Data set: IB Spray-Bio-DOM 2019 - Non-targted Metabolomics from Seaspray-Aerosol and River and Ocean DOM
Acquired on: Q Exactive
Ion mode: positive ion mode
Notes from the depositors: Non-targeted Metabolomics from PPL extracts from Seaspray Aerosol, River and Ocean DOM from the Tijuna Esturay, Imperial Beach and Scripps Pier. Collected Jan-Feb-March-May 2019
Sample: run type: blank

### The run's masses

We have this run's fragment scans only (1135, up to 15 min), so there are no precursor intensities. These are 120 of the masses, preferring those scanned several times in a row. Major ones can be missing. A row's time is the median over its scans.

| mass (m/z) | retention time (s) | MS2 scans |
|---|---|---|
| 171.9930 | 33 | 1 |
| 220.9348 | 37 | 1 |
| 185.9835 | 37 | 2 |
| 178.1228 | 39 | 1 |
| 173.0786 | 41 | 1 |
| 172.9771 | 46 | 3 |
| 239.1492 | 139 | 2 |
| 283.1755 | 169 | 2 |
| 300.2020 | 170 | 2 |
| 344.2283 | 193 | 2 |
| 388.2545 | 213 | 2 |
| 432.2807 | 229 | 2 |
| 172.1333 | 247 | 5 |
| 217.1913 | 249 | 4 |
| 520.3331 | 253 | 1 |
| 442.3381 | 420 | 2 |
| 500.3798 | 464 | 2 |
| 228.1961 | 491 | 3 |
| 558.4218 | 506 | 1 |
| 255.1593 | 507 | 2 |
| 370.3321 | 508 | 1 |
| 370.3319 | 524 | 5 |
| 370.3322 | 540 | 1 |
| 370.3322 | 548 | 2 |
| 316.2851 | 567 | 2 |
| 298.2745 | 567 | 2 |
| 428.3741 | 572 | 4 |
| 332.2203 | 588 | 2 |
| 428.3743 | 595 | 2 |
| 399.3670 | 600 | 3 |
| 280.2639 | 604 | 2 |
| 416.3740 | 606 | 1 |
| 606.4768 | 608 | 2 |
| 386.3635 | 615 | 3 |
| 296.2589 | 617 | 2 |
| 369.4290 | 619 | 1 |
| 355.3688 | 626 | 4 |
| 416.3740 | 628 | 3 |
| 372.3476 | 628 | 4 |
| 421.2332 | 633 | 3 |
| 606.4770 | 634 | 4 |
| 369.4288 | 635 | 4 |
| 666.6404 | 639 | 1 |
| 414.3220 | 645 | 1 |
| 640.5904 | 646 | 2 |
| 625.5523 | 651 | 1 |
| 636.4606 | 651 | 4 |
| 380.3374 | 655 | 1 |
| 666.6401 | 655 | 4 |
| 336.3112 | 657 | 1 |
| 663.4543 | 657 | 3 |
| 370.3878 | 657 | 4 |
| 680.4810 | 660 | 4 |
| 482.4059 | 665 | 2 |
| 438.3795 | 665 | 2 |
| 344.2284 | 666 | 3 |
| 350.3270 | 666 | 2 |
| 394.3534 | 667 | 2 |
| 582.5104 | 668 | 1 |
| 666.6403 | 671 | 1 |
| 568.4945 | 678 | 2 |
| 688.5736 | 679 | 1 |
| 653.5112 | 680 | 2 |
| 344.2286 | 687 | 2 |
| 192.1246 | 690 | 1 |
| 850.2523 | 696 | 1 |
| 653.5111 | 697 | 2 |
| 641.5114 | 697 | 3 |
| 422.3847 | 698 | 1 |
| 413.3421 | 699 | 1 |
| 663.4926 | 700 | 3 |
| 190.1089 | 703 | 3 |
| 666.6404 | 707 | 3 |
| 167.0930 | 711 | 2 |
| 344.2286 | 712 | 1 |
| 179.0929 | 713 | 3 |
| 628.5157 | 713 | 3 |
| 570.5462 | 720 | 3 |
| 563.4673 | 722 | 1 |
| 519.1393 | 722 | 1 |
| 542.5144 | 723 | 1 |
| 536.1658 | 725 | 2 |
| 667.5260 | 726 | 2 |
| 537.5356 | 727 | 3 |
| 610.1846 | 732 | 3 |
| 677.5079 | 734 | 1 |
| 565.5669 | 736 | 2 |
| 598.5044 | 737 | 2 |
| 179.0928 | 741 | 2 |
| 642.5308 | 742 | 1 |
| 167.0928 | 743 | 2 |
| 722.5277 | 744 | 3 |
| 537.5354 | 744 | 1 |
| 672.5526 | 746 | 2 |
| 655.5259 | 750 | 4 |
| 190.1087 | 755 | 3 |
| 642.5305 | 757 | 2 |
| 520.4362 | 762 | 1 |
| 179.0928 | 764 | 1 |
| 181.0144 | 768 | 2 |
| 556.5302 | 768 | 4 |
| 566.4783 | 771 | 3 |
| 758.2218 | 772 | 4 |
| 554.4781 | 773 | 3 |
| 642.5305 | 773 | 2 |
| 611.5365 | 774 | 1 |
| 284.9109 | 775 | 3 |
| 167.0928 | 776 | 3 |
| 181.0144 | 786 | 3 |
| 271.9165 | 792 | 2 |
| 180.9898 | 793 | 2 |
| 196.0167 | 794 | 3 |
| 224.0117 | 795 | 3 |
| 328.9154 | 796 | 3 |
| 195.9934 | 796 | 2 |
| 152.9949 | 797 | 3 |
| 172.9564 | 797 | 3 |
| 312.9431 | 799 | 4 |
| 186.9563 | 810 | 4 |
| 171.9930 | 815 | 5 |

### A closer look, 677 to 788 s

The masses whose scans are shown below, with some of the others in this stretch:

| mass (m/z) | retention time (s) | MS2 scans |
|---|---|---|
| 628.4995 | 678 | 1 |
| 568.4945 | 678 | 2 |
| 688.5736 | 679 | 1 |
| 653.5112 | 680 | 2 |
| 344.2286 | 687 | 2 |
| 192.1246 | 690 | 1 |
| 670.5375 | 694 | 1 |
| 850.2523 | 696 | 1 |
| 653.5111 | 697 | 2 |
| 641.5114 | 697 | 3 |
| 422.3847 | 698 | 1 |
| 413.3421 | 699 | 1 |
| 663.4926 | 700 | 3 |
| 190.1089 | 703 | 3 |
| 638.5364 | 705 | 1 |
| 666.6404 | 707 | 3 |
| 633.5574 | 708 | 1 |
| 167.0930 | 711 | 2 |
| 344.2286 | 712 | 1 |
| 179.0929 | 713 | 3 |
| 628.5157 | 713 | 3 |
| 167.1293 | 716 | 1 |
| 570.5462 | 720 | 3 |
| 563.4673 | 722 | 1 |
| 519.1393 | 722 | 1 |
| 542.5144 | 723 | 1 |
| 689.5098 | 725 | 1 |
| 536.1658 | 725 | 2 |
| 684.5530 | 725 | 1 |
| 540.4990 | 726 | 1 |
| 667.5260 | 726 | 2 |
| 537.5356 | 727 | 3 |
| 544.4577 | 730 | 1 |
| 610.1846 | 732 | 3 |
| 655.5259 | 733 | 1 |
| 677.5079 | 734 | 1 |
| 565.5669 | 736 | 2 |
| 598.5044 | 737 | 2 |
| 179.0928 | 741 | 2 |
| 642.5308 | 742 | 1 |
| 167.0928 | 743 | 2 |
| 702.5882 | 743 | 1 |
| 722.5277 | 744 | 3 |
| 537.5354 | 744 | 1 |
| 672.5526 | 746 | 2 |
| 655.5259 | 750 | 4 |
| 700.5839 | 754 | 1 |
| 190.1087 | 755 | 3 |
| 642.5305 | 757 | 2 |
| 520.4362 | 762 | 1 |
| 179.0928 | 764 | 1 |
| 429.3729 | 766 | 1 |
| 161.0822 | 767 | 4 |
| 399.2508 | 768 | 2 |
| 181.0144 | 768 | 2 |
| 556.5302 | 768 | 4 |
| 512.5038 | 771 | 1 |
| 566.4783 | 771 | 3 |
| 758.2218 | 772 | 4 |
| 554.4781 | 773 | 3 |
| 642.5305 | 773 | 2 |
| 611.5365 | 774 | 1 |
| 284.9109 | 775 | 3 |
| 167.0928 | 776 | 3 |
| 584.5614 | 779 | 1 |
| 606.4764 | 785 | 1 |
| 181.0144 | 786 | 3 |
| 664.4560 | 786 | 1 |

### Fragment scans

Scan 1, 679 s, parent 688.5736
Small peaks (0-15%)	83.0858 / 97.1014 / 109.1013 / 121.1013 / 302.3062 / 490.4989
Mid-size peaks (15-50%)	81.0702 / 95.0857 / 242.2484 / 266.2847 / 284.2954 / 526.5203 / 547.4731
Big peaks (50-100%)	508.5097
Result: A weak lead: HexCer 33:0;O2, C39H77NO8, [M+H]+.
Annotated peaks: m/z 81.0702 C6H9+; m/z 83.0858 C6H11+; m/z 95.0857 C7H11+; m/z 97.1014 C7H13+; m/z 109.1013 C8H13+; m/z 121.1013 C9H13+; m/z 242.2484 C15H32NO+; m/z 266.2847 C18H36N+; m/z 284.2954 C18H38NO+; m/z 302.3062 C18H40NO2+; m/z 490.4989 C33H64NO+ (C6H14O7 lost); m/z 508.5097 C33H66NO2+ (C6H12O6 lost); m/z 526.5203 C33H68NO3+ (C6H10O5 lost)

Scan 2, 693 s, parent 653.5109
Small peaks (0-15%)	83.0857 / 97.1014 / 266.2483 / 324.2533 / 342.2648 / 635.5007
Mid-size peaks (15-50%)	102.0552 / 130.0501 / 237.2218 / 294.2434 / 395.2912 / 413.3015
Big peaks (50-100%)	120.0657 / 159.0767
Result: Ion C37H69N2O7+, likely [M+H]+ of C37H68N2O7; structure open. Class: Carboxylic acids and derivatives.
Structure candidates for C37H68N2O7 [M+H]+, most likely first: COC(=O)C(CO)NC(=O)CNC(=O)CC(CCCCCCCCCCC(C)C)OC(=O)CCC=CCCCCCCCC(C)C (in silico) 0.11; CC(C)CCCCCCCC=CCCC(=O)OC(CCCCCCCCCCCC(C)C)CC(=O)NCC(=O)NC(CO)C(=O)O 0.05; not listed 0.84
Annotated peaks: m/z 83.0857 C6H11+; m/z 97.1014 C7H13+; m/z 102.0552 C4H8NO2+; m/z 120.0657 C4H10NO3+; m/z 130.0501 C5H8NO3+; m/z 159.0767 C6H11N2O3+; m/z 237.2218 C16H29O+; m/z 266.2483 C17H32NO+; m/z 294.2434 C18H32NO2+; m/z 324.2533 C19H34NO3+; m/z 342.2648 C19H36NO4+; m/z 395.2912 C22H39N2O4+; m/z 413.3015 C22H41N2O5+; m/z 635.5007 C37H67N2O6+ (H2O lost)

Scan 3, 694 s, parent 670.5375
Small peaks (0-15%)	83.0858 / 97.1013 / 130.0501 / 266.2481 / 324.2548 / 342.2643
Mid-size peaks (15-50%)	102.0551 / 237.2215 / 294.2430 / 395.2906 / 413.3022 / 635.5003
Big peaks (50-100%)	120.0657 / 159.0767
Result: Appears at about the same time as scan 2, and the two masses fit one molecule, C37H68N2O7, as [M+H]+ there and [M+NH4]+ here. That would make the ion C37H72N3O7+.
Annotated peaks: m/z 83.0858 C6H11+; m/z 97.1013 C7H13+; m/z 102.0551 C4H8NO2+; m/z 120.0657 C4H10NO3+; m/z 130.0501 C5H8NO3+; m/z 159.0767 C6H11N2O3+; m/z 237.2215 C16H29O+; m/z 266.2481 C17H32NO+; m/z 294.2430 C18H32NO2+; m/z 324.2548 C19H34NO3+; m/z 342.2643 C19H36NO4+; m/z 395.2906 C22H39N2O4+; m/z 413.3022 C22H41N2O5+; m/z 635.5003 C37H67N2O6+ (H2O + NH3 lost)

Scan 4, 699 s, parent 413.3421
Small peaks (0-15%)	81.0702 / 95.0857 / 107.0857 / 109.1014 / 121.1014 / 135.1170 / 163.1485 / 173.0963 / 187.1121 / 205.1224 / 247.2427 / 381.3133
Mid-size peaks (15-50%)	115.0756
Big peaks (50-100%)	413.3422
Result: Ion formula C28H45O2+; adduct and structure open. Class: Steroids and steroid derivatives.
Structure candidates for C28H44O2 [M+H]+, most likely first: COC1=CC2=CC(=O)CCC2(C)C2CCC3(C)C(C(C)CCCC(C)C)CCC3C12 0.10; COC1=CC2C(CCC3(C)C(C(C)CCCC(C)C)CCC23)C2(C)CCC(=O)C=C12 0.05; not listed 0.85
Annotated peaks: m/z 81.0702 C6H9+; m/z 95.0857 C7H11+; m/z 107.0857 C8H11+; m/z 109.1014 C8H13+; m/z 115.0756 C6H11O2+; m/z 121.1014 C9H13+; m/z 135.1170 C10H15+; m/z 163.1485 C12H19+; m/z 173.0963 C12H13O+; m/z 187.1121 C13H15O+; m/z 205.1224 C13H17O2+; m/z 247.2427 C18H31+ (C10H14O2 lost); m/z 413.3422 precursor

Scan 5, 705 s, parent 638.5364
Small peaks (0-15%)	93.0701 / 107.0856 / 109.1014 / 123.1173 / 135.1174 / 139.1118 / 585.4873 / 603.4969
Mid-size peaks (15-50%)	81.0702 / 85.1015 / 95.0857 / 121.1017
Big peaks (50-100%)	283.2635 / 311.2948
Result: Ion C38H72NO6+, likely [M+NH4]+ of C38H68O6; structure open.
Annotated peaks: m/z 81.0702 C6H9+; m/z 85.1015 C6H13+; m/z 93.0701 C7H9+; m/z 95.0857 C7H11+; m/z 107.0856 C8H11+; m/z 109.1014 C8H13+; m/z 121.1017 C9H13+; m/z 123.1173 C9H15+; m/z 135.1174 C10H15+; m/z 139.1118 C9H15O+; m/z 283.2635 C18H35O2+; m/z 311.2948 C20H39O2+; m/z 585.4873 C38H65O4+ (2 H2O + NH3 lost); m/z 603.4969 C38H67O5+ (H2O + NH3 lost)

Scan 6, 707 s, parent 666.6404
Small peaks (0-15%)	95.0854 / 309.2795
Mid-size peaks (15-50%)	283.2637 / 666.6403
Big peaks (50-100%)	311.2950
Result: Tentative composition C42H84NO4+.
Annotated peaks: m/z 283.2637 C18H35O2+; m/z 309.2795 C20H37O2+; m/z 311.2950 C20H39O2+; m/z 666.6403 precursor

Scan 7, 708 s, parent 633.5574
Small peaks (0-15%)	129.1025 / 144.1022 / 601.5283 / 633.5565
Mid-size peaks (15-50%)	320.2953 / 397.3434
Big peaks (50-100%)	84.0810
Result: Ion formula C39H73N2O4+; adduct and structure open. Class: Carboxylic acids and derivatives.
Annotated peaks: m/z 84.0810 C5H10N+; m/z 129.1025 C6H13N2O+; m/z 144.1022 C7H14NO2+; m/z 320.2953 C21H38NO+; m/z 397.3434 C23H45N2O3+; m/z 633.5565 precursor

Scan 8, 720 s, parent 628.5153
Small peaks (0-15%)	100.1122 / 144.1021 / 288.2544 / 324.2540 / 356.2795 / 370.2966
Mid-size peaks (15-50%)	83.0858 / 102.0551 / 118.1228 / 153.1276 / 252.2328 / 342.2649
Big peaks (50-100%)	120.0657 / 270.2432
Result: Ion C36H70NO7+, likely [M+H]+ of C36H69NO7; structure open.
Structure candidates for C36H69NO7 [M+H]+, most likely first: CCCCCCCC(O)CC(=O)OC(CCCCCCC)CC(=O)OC(CCCCCCC)CC(=O)NC(CO)CC(C)C (in silico) 0.16; not listed 0.84
Annotated peaks: m/z 83.0858 C6H11+; m/z 100.1122 C6H14N+; m/z 102.0551 C4H8NO2+; m/z 118.1228 C6H16NO+; m/z 120.0657 C4H10NO3+; m/z 144.1021 C7H14NO2+; m/z 153.1276 C10H17O+; m/z 252.2328 C16H30NO+; m/z 270.2432 C16H32NO2+; m/z 288.2544 C16H34NO3+; m/z 324.2540 C19H34NO3+; m/z 342.2649 C19H36NO4+; m/z 356.2795 C20H38NO4+; m/z 370.2966 C21H40NO4+

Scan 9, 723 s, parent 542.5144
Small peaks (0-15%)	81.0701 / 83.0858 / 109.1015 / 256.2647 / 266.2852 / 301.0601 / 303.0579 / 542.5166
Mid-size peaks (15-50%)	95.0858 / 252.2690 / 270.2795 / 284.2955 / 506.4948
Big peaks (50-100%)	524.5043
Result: Ion C33H68NO4+, likely [M+H]+ of C33H67NO4; structure open. Class: Sphingolipids.
Annotated peaks: m/z 81.0701 C6H9+; m/z 83.0858 C6H11+; m/z 95.0858 C7H11+; m/z 109.1015 C8H13+; m/z 252.2690 C17H34N+; m/z 256.2647 C16H34NO+; m/z 266.2852 C18H36N+; m/z 270.2795 C17H36NO+; m/z 284.2955 C18H38NO+; m/z 506.4948 C33H64NO2+ (2 H2O lost); m/z 524.5043 C33H66NO3+ (H2O lost); m/z 542.5166 precursor

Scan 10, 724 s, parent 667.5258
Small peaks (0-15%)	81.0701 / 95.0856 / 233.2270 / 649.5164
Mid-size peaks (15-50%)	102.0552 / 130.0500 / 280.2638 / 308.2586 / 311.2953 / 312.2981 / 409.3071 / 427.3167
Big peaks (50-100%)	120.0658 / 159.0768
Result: Ion C38H71N2O7+, likely [M+H]+ of C38H70N2O7; structure open. Class: Carboxylic acids and derivatives.
Annotated peaks: m/z 81.0701 C6H9+; m/z 95.0856 C7H11+; m/z 102.0552 C4H8NO2+; m/z 120.0658 C4H10NO3+; m/z 130.0500 C5H8NO3+; m/z 159.0768 C6H11N2O3+; m/z 233.2270 C17H29+; m/z 280.2638 C18H34NO+; m/z 308.2586 C19H34NO2+; m/z 311.2953 C20H39O2+; m/z 409.3071 C23H41N2O4+; m/z 427.3167 C23H43N2O5+; m/z 649.5164 C38H69N2O6+ (H2O lost)

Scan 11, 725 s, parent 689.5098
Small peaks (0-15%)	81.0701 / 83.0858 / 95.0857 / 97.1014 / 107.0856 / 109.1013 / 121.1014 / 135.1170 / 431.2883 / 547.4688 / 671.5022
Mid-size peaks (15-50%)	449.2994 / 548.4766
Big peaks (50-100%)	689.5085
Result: Elutes with scan 10, and together they fit one molecule, C38H70N2O7, as [M+H]+ there and [M+Na]+ here. So this ion is probably C38H70N2NaO7+.
Annotated peaks: m/z 81.0701 C6H9+; m/z 83.0858 C6H11+; m/z 95.0857 C7H11+; m/z 97.1014 C7H13+; m/z 109.1013 C8H13+; m/z 121.1014 C9H13+; m/z 135.1170 C10H15+; m/z 431.2883 C23H40N2NaO4+; m/z 449.2994 C23H42N2NaO5+; m/z 689.5085 precursor

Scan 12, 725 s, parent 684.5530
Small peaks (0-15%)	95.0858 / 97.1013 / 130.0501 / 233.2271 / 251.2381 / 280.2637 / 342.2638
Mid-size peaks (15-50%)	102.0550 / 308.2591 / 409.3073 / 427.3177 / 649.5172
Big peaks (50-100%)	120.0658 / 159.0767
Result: Appears at about the same time as scan 10, and together they fit one molecule, C38H70N2O7, as [M+H]+ there and [M+NH4]+ here. The ion is then C38H74N3O7+.
Annotated peaks: m/z 95.0858 C7H11+; m/z 97.1013 C7H13+; m/z 102.0550 C4H8NO2+; m/z 120.0658 C4H10NO3+; m/z 130.0501 C5H8NO3+; m/z 159.0767 C6H11N2O3+; m/z 233.2271 C17H29+; m/z 251.2381 C17H31O+; m/z 280.2637 C18H34NO+; m/z 308.2591 C19H34NO2+; m/z 342.2638 C19H36NO4+; m/z 409.3073 C23H41N2O4+; m/z 427.3177 C23H43N2O5+; m/z 649.5172 C38H69N2O6+ (H2O + NH3 lost)

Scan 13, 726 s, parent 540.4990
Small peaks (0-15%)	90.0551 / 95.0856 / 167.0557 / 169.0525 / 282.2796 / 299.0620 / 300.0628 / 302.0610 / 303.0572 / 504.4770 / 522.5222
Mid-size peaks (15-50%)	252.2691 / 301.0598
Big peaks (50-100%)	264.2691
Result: Ion formula C33H66NO4+; adduct and structure open.
Annotated peaks: m/z 90.0551 C3H8NO2+; m/z 95.0856 C7H11+; m/z 252.2691 C17H34N+; m/z 264.2691 C18H34N+; m/z 282.2796 C18H36NO+; m/z 504.4770 C33H62NO2+ (2 H2O lost)

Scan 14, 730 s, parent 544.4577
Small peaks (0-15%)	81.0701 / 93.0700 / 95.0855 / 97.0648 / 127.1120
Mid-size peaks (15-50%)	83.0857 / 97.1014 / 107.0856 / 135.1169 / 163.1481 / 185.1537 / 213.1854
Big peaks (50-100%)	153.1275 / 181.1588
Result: Ion C31H62NO6+, likely [M+NH4]+ of C31H58O6; structure open. Class: Fatty Acyls.
Annotated peaks: m/z 81.0701 C6H9+; m/z 83.0857 C6H11+; m/z 93.0700 C7H9+; m/z 95.0855 C7H11+; m/z 97.0648 C6H9O+; m/z 97.1014 C7H13+; m/z 107.0856 C8H11+; m/z 127.1120 C8H15O+; m/z 135.1169 C10H15+; m/z 153.1275 C10H17O+; m/z 163.1481 C12H19+; m/z 181.1588 C12H21O+; m/z 185.1537 C11H21O2+; m/z 213.1854 C13H25O2+

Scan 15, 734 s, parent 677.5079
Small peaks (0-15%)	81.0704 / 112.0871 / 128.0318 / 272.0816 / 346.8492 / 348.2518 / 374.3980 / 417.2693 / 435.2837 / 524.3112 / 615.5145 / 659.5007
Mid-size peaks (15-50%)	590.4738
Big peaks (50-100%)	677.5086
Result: Ion C37H70N2NaO7+, likely [M+Na]+ of C37H70N2O7; structure open.
Structure candidates for C37H70N2O7 [M+Na]+, most likely first: CC(C)CCCCCCCCCCCC(=O)OC(CCCCCCCCCCCC(C)C)CC(=O)NCC(=O)NC(CO)C(=O)O 0.50; NAGlySer 15:0/17:0, CCCCCCCCCCCCCCC(=O)OC(CCCCCCCC)CCCCCCCC(=O)NCC(=O)NC(CO)C(=O)O 0.11; CCCC(C)CCCCCCCCCC(CC(=O)NCC(=O)NC(CO)C(=O)O)OC(=O)CCCCCCCCCCCC(C)C 0.04; not listed 0.35
Annotated peaks: m/z 81.0704 C6H9+; m/z 128.0318 C3H7NNaO3+; m/z 348.2518 C19H35NNaO3+; m/z 435.2837 C22H40N2NaO5+; m/z 677.5086 precursor

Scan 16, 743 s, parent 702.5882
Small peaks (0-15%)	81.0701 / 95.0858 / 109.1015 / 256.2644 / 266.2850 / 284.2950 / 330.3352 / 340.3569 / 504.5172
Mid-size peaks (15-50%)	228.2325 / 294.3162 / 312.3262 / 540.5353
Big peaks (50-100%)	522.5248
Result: A weak lead: HexCer 34:0;O2, C40H79NO8, [M+H]+.
Annotated peaks: m/z 81.0701 C6H9+; m/z 95.0858 C7H11+; m/z 109.1015 C8H13+; m/z 228.2325 C14H30NO+; m/z 256.2644 C16H34NO+; m/z 266.2850 C18H36N+; m/z 284.2950 C18H38NO+; m/z 294.3162 C20H40N+; m/z 312.3262 C20H42NO+; m/z 340.3569 C22H46NO+; m/z 522.5248 C34H68NO2+ (C6H12O6 lost); m/z 540.5353 C34H70NO3+ (C6H10O5 lost)

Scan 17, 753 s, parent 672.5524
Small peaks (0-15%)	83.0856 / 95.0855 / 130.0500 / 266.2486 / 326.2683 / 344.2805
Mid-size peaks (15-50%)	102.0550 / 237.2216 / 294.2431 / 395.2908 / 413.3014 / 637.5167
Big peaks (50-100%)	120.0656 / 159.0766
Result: Tentatively CCCCCCCCCCCCCCCCC(=O)OC(CCCCCCC)CCCCCCC(=O)NCC(=O)NC(CO)C(=O)O or a related isomer (C37H70N2O7, [M+NH4]+). Class: Carboxylic acids and derivatives.
Annotated peaks: m/z 83.0856 C6H11+; m/z 95.0855 C7H11+; m/z 102.0550 C4H8NO2+; m/z 120.0656 C4H10NO3+; m/z 130.0500 C5H8NO3+; m/z 159.0766 C6H11N2O3+; m/z 237.2216 C16H29O+; m/z 266.2486 C17H32NO+; m/z 294.2431 C18H32NO2+; m/z 326.2683 C19H36NO3+; m/z 344.2805 C19H38NO4+; m/z 413.3014 C22H41N2O5+; m/z 637.5167 C37H69N2O6+ (H2O + NH3 lost)

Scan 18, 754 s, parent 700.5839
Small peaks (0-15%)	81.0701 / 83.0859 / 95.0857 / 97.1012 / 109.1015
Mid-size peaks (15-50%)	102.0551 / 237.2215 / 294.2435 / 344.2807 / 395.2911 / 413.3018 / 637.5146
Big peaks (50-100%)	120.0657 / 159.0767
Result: By mass alone: 159.0767 C6H11N2O3+, 120.0657 C4H10NO3+, 109.1015 C8H13+, 102.0551 C4H8NO2+, 97.1012 C7H13+, 95.0857 C7H11+, 83.0859 C6H11+, 81.0701 C6H9+. Tentative formulas, best first: C39H78N3O7+ 0.38. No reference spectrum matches.

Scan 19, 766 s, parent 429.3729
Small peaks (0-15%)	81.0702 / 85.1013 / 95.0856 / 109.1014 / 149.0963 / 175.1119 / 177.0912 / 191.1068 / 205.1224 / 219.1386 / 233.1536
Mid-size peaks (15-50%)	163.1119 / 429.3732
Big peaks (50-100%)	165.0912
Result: Ion formula C29H49O2+; adduct and structure open. Class: Prenol lipids.
Annotated peaks: m/z 81.0702 C6H9+; m/z 85.1013 C6H13+; m/z 95.0856 C7H11+; m/z 109.1014 C8H13+; m/z 149.0963 C10H13O+; m/z 163.1119 C11H15O+; m/z 165.0912 C10H13O2+; m/z 175.1119 C12H15O+; m/z 177.0912 C11H13O2+; m/z 191.1068 C12H15O2+; m/z 205.1224 C13H17O2+; m/z 219.1386 C14H19O2+; m/z 429.3732 precursor

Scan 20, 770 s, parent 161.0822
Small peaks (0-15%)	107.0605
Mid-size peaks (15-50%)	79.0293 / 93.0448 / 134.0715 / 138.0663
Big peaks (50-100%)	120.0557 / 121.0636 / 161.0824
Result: Ion formula C8H9N4+; adduct and structure open.
Annotated peaks: m/z 79.0293 C4H3N2+ (C4H6N2 lost); m/z 93.0448 C5H5N2+ (C3H4N2 lost); m/z 120.0557 C6H6N3+ (C2H3N lost); m/z 121.0636 C6H7N3+•; m/z 134.0715 C7H8N3+ (HCN lost); m/z 161.0824 precursor

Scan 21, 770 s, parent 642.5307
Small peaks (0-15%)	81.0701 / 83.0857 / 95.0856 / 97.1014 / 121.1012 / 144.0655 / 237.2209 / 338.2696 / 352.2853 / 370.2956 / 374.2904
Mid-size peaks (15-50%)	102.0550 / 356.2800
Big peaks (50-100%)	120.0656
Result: Ion C37H72NO7+, likely [M+H]+ of C37H71NO7; structure open. Class: Carboxylic acids and derivatives.
Annotated peaks: m/z 83.0857 C6H11+; m/z 102.0550 C4H8NO2+; m/z 120.0656 C4H10NO3+; m/z 144.0655 C6H10NO3+; m/z 237.2209 C16H29O+; m/z 338.2696 C20H36NO3+; m/z 352.2853 C21H38NO3+; m/z 356.2800 C20H38NO4+; m/z 370.2956 C21H40NO4+

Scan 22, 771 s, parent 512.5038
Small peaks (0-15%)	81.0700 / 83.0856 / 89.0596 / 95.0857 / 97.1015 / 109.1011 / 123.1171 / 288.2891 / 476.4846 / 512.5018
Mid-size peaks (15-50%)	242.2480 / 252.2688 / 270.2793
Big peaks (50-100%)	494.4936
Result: Ion C32H66NO3+, likely [M+H]+ of C32H65NO3; structure open. Class: Sphingolipids.
Annotated peaks: m/z 81.0700 C6H9+; m/z 83.0856 C6H11+; m/z 95.0857 C7H11+; m/z 97.1015 C7H13+; m/z 109.1011 C8H13+; m/z 242.2480 C15H32NO+; m/z 252.2688 C17H34N+; m/z 270.2793 C17H36NO+; m/z 288.2891 C17H38NO2+; m/z 476.4846 C32H62NO+ (2 H2O lost); m/z 494.4936 C32H64NO2+ (H2O lost); m/z 512.5018 precursor

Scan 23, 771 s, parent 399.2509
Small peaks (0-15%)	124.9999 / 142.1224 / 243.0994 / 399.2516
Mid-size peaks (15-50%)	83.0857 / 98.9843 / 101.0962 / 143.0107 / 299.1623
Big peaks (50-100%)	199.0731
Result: [M+H]+, C18H39O7P, CCCCOCCOP(=O)(OCCOCCCC)OCCOCCCC, Tri(butoxyethyl)phosphate [level 2] No standard was run, so an isomer is possible. Belongs to Organic acids and derivatives > Organic phosphoric acids and derivatives.
Annotated peaks: m/z 83.0857 C6H11+; m/z 98.9843 H4O4P+; m/z 101.0962 C6H13O+ (piece *CCOCCCC); m/z 124.9999 C2H6O4P+; m/z 143.0107 C2H8O5P+; m/z 199.0731 C6H16O5P+; m/z 243.0994 C8H20O6P+ (C10H20O lost); m/z 299.1623 C12H28O6P+ (piece *OP(=O)(OCCOCCCC)OCCOCCCC); m/z 399.2516 precursor

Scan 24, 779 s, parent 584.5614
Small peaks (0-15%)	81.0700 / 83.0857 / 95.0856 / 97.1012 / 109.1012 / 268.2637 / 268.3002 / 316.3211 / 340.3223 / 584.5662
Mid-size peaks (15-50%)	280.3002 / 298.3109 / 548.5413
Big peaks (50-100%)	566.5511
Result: Ion C36H74NO4+, likely [M+H]+ of C36H73NO4; structure open. Class: Sphingolipids.
Annotated peaks: m/z 81.0700 C6H9+; m/z 83.0857 C6H11+; m/z 95.0856 C7H11+; m/z 97.1012 C7H13+; m/z 109.1012 C8H13+; m/z 268.2637 C17H34NO+; m/z 268.3002 C18H38N+; m/z 280.3002 C19H38N+; m/z 298.3109 C19H40NO+; m/z 316.3211 C19H42NO2+; m/z 340.3223 C21H42NO2+; m/z 548.5413 C36H70NO2+ (2 H2O lost); m/z 566.5511 C36H72NO3+ (H2O lost); m/z 584.5662 precursor

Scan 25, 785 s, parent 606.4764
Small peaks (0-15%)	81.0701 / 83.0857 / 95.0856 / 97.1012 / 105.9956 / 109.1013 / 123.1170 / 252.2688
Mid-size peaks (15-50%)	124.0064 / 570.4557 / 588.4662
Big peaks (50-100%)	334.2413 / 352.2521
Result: Ion C33H68NO6S+, likely [M+H]+ of C33H67NO6S; structure open. Class: Fatty Acyls.
Structure candidates for C33H67NO6S [M+H]+, most likely first: CC(C)CCCCCCCCCCCC(O)C(=O)NC(CS(=O)(=O)O)C(O)CCCCCCCCCCCC(C)C (in silico) 0.07; CCCCCCCCCCCCCCC(O)C(=O)NC(CS(=O)(=O)O)C(O)CCCCCCCCCCCCCC 0.04; not listed 0.89
Annotated peaks: m/z 81.0701 C6H9+; m/z 83.0857 C6H11+; m/z 95.0856 C7H11+; m/z 97.1012 C7H13+; m/z 109.1013 C8H13+; m/z 124.0064 C2H6NO3S+; m/z 252.2688 C17H34N+; m/z 334.2413 C17H36NO3S+; m/z 352.2521 C17H38NO4S+; m/z 570.4557 C33H64NO4S+ (2 H2O lost); m/z 588.4662 C33H66NO5S+ (H2O lost)

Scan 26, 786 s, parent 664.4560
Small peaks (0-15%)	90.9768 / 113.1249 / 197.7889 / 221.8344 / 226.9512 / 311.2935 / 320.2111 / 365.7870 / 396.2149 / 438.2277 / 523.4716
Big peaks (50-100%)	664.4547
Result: Tentative composition C42H64O4P+. What was isolated is the M+1 isotope of that ion.

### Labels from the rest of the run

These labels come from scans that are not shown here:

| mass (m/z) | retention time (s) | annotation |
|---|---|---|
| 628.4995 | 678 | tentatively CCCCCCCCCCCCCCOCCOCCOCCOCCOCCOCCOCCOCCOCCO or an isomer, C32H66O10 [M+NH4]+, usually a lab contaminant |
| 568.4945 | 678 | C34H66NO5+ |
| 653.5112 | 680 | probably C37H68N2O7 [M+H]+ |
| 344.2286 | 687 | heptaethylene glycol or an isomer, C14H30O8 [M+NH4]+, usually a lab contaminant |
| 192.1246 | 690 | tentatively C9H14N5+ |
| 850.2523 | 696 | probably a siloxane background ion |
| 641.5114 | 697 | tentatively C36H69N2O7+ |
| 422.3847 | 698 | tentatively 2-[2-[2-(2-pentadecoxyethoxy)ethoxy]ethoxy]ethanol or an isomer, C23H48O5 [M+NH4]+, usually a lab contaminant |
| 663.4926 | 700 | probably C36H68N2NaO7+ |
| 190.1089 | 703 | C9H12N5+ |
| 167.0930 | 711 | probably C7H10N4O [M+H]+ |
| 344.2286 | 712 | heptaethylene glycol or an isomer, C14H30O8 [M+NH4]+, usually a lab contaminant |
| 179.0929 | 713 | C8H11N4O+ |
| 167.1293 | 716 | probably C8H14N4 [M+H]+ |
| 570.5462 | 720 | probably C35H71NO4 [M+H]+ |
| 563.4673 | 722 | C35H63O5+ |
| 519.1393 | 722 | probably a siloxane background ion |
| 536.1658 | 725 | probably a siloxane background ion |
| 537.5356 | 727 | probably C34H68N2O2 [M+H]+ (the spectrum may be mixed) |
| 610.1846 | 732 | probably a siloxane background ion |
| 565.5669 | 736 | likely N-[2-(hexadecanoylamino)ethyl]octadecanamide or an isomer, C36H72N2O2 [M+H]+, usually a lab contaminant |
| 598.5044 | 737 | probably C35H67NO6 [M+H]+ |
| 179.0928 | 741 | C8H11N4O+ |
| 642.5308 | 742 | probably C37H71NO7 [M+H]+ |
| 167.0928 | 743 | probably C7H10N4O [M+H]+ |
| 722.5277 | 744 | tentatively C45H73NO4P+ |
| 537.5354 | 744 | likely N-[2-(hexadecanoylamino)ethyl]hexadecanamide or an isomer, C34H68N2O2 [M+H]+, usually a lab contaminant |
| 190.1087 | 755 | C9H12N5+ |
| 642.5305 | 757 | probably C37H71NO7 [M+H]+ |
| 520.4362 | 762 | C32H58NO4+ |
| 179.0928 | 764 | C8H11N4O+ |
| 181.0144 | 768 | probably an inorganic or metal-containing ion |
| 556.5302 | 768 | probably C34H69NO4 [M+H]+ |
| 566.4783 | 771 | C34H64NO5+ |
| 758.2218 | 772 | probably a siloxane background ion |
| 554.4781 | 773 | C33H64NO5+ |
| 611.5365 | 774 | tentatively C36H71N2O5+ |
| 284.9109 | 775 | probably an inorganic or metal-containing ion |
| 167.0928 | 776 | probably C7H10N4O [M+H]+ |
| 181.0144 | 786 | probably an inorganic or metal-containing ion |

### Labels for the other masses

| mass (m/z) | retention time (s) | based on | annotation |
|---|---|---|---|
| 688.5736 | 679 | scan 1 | tentatively HexCer 33:0;O2, C39H77NO8 [M+H]+ |
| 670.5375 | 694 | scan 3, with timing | probably [M+NH4]+ of the molecule that gives 653.5111 (C37H68N2O7) |
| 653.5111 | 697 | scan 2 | probably C37H68N2O7 [M+H]+ |
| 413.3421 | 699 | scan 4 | C28H45O2+ |
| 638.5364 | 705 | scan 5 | probably C38H68O6 [M+NH4]+ |
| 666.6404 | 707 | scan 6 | tentatively C42H84NO4+ |
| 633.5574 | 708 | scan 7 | C39H73N2O4+ |
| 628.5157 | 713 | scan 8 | probably C36H69NO7 [M+H]+ |
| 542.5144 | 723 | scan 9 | probably C33H67NO4 [M+H]+ |
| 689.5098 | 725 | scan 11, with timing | probably [M+Na]+ of the molecule that gives 667.5260 (C38H70N2O7) |
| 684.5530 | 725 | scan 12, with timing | probably [M+NH4]+ of the molecule that gives 667.5260 (C38H70N2O7) |
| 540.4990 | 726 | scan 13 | C33H66NO4+ |
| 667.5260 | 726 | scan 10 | probably C38H70N2O7 [M+H]+ |
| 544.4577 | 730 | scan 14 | probably C31H58O6 [M+NH4]+ |
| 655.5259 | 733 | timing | probably [M+H]+ of the molecule that gives 677.5079 (C37H70N2O7) |
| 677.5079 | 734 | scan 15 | probably C37H70N2O7 [M+Na]+ |
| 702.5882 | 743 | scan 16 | tentatively HexCer 34:0;O2, C40H79NO8 [M+H]+ |
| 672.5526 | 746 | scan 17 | tentatively CCCCCCCCCCCCCCCCC(=O)OC(CCCCCCC)CCCCCCC(=O)NCC(=O)NC(CO)C(=O)O or an isomer, C37H70N2O7 [M+NH4]+ |
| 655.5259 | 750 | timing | probably [M+H]+ of the molecule that gives 672.5526 (C37H70N2O7) |
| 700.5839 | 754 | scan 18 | unknown |
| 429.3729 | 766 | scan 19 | C29H49O2+ |
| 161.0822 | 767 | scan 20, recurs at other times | C8H9N4+ (perhaps background, or a peak's tail) |
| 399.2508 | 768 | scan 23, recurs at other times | putatively Tri(butoxyethyl)phosphate, C18H39O7P [M+H]+, usually a lab contaminant (perhaps background, or a peak's tail) |
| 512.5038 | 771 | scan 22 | probably C32H65NO3 [M+H]+ |
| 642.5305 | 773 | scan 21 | probably C37H71NO7 [M+H]+ |
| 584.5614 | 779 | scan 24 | probably C36H73NO4 [M+H]+ |
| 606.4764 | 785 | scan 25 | probably C33H67NO6S [M+H]+ |
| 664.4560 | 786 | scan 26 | perhaps an isotope peak of C42H64O4P+ |

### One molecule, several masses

- At 697 s, 2 masses probably come from one molecule, C37H68N2O7: 653.5111 [M+H]+ and 670.5375 [M+NH4]+.
- At 726 s, 3 masses probably come from one molecule, C38H70N2O7: 667.5260 [M+H]+, 689.5098 [M+Na]+ and 684.5530 [M+NH4]+.
- At 734 s, 2 masses probably come from one molecule, C37H70N2O7: 677.5079 [M+Na]+ and 655.5259 [M+H]+.
- At 746 s, 2 masses probably come from one molecule, tentatively CCCCCCCCCCCCCCCCC(=O)OC(CCCCCCC)CCCCCCC(=O)NCC(=O)NC(CO)C(=O)O or an isomer (C37H70N2O7): 672.5526 [M+NH4]+ and 655.5259 [M+H]+.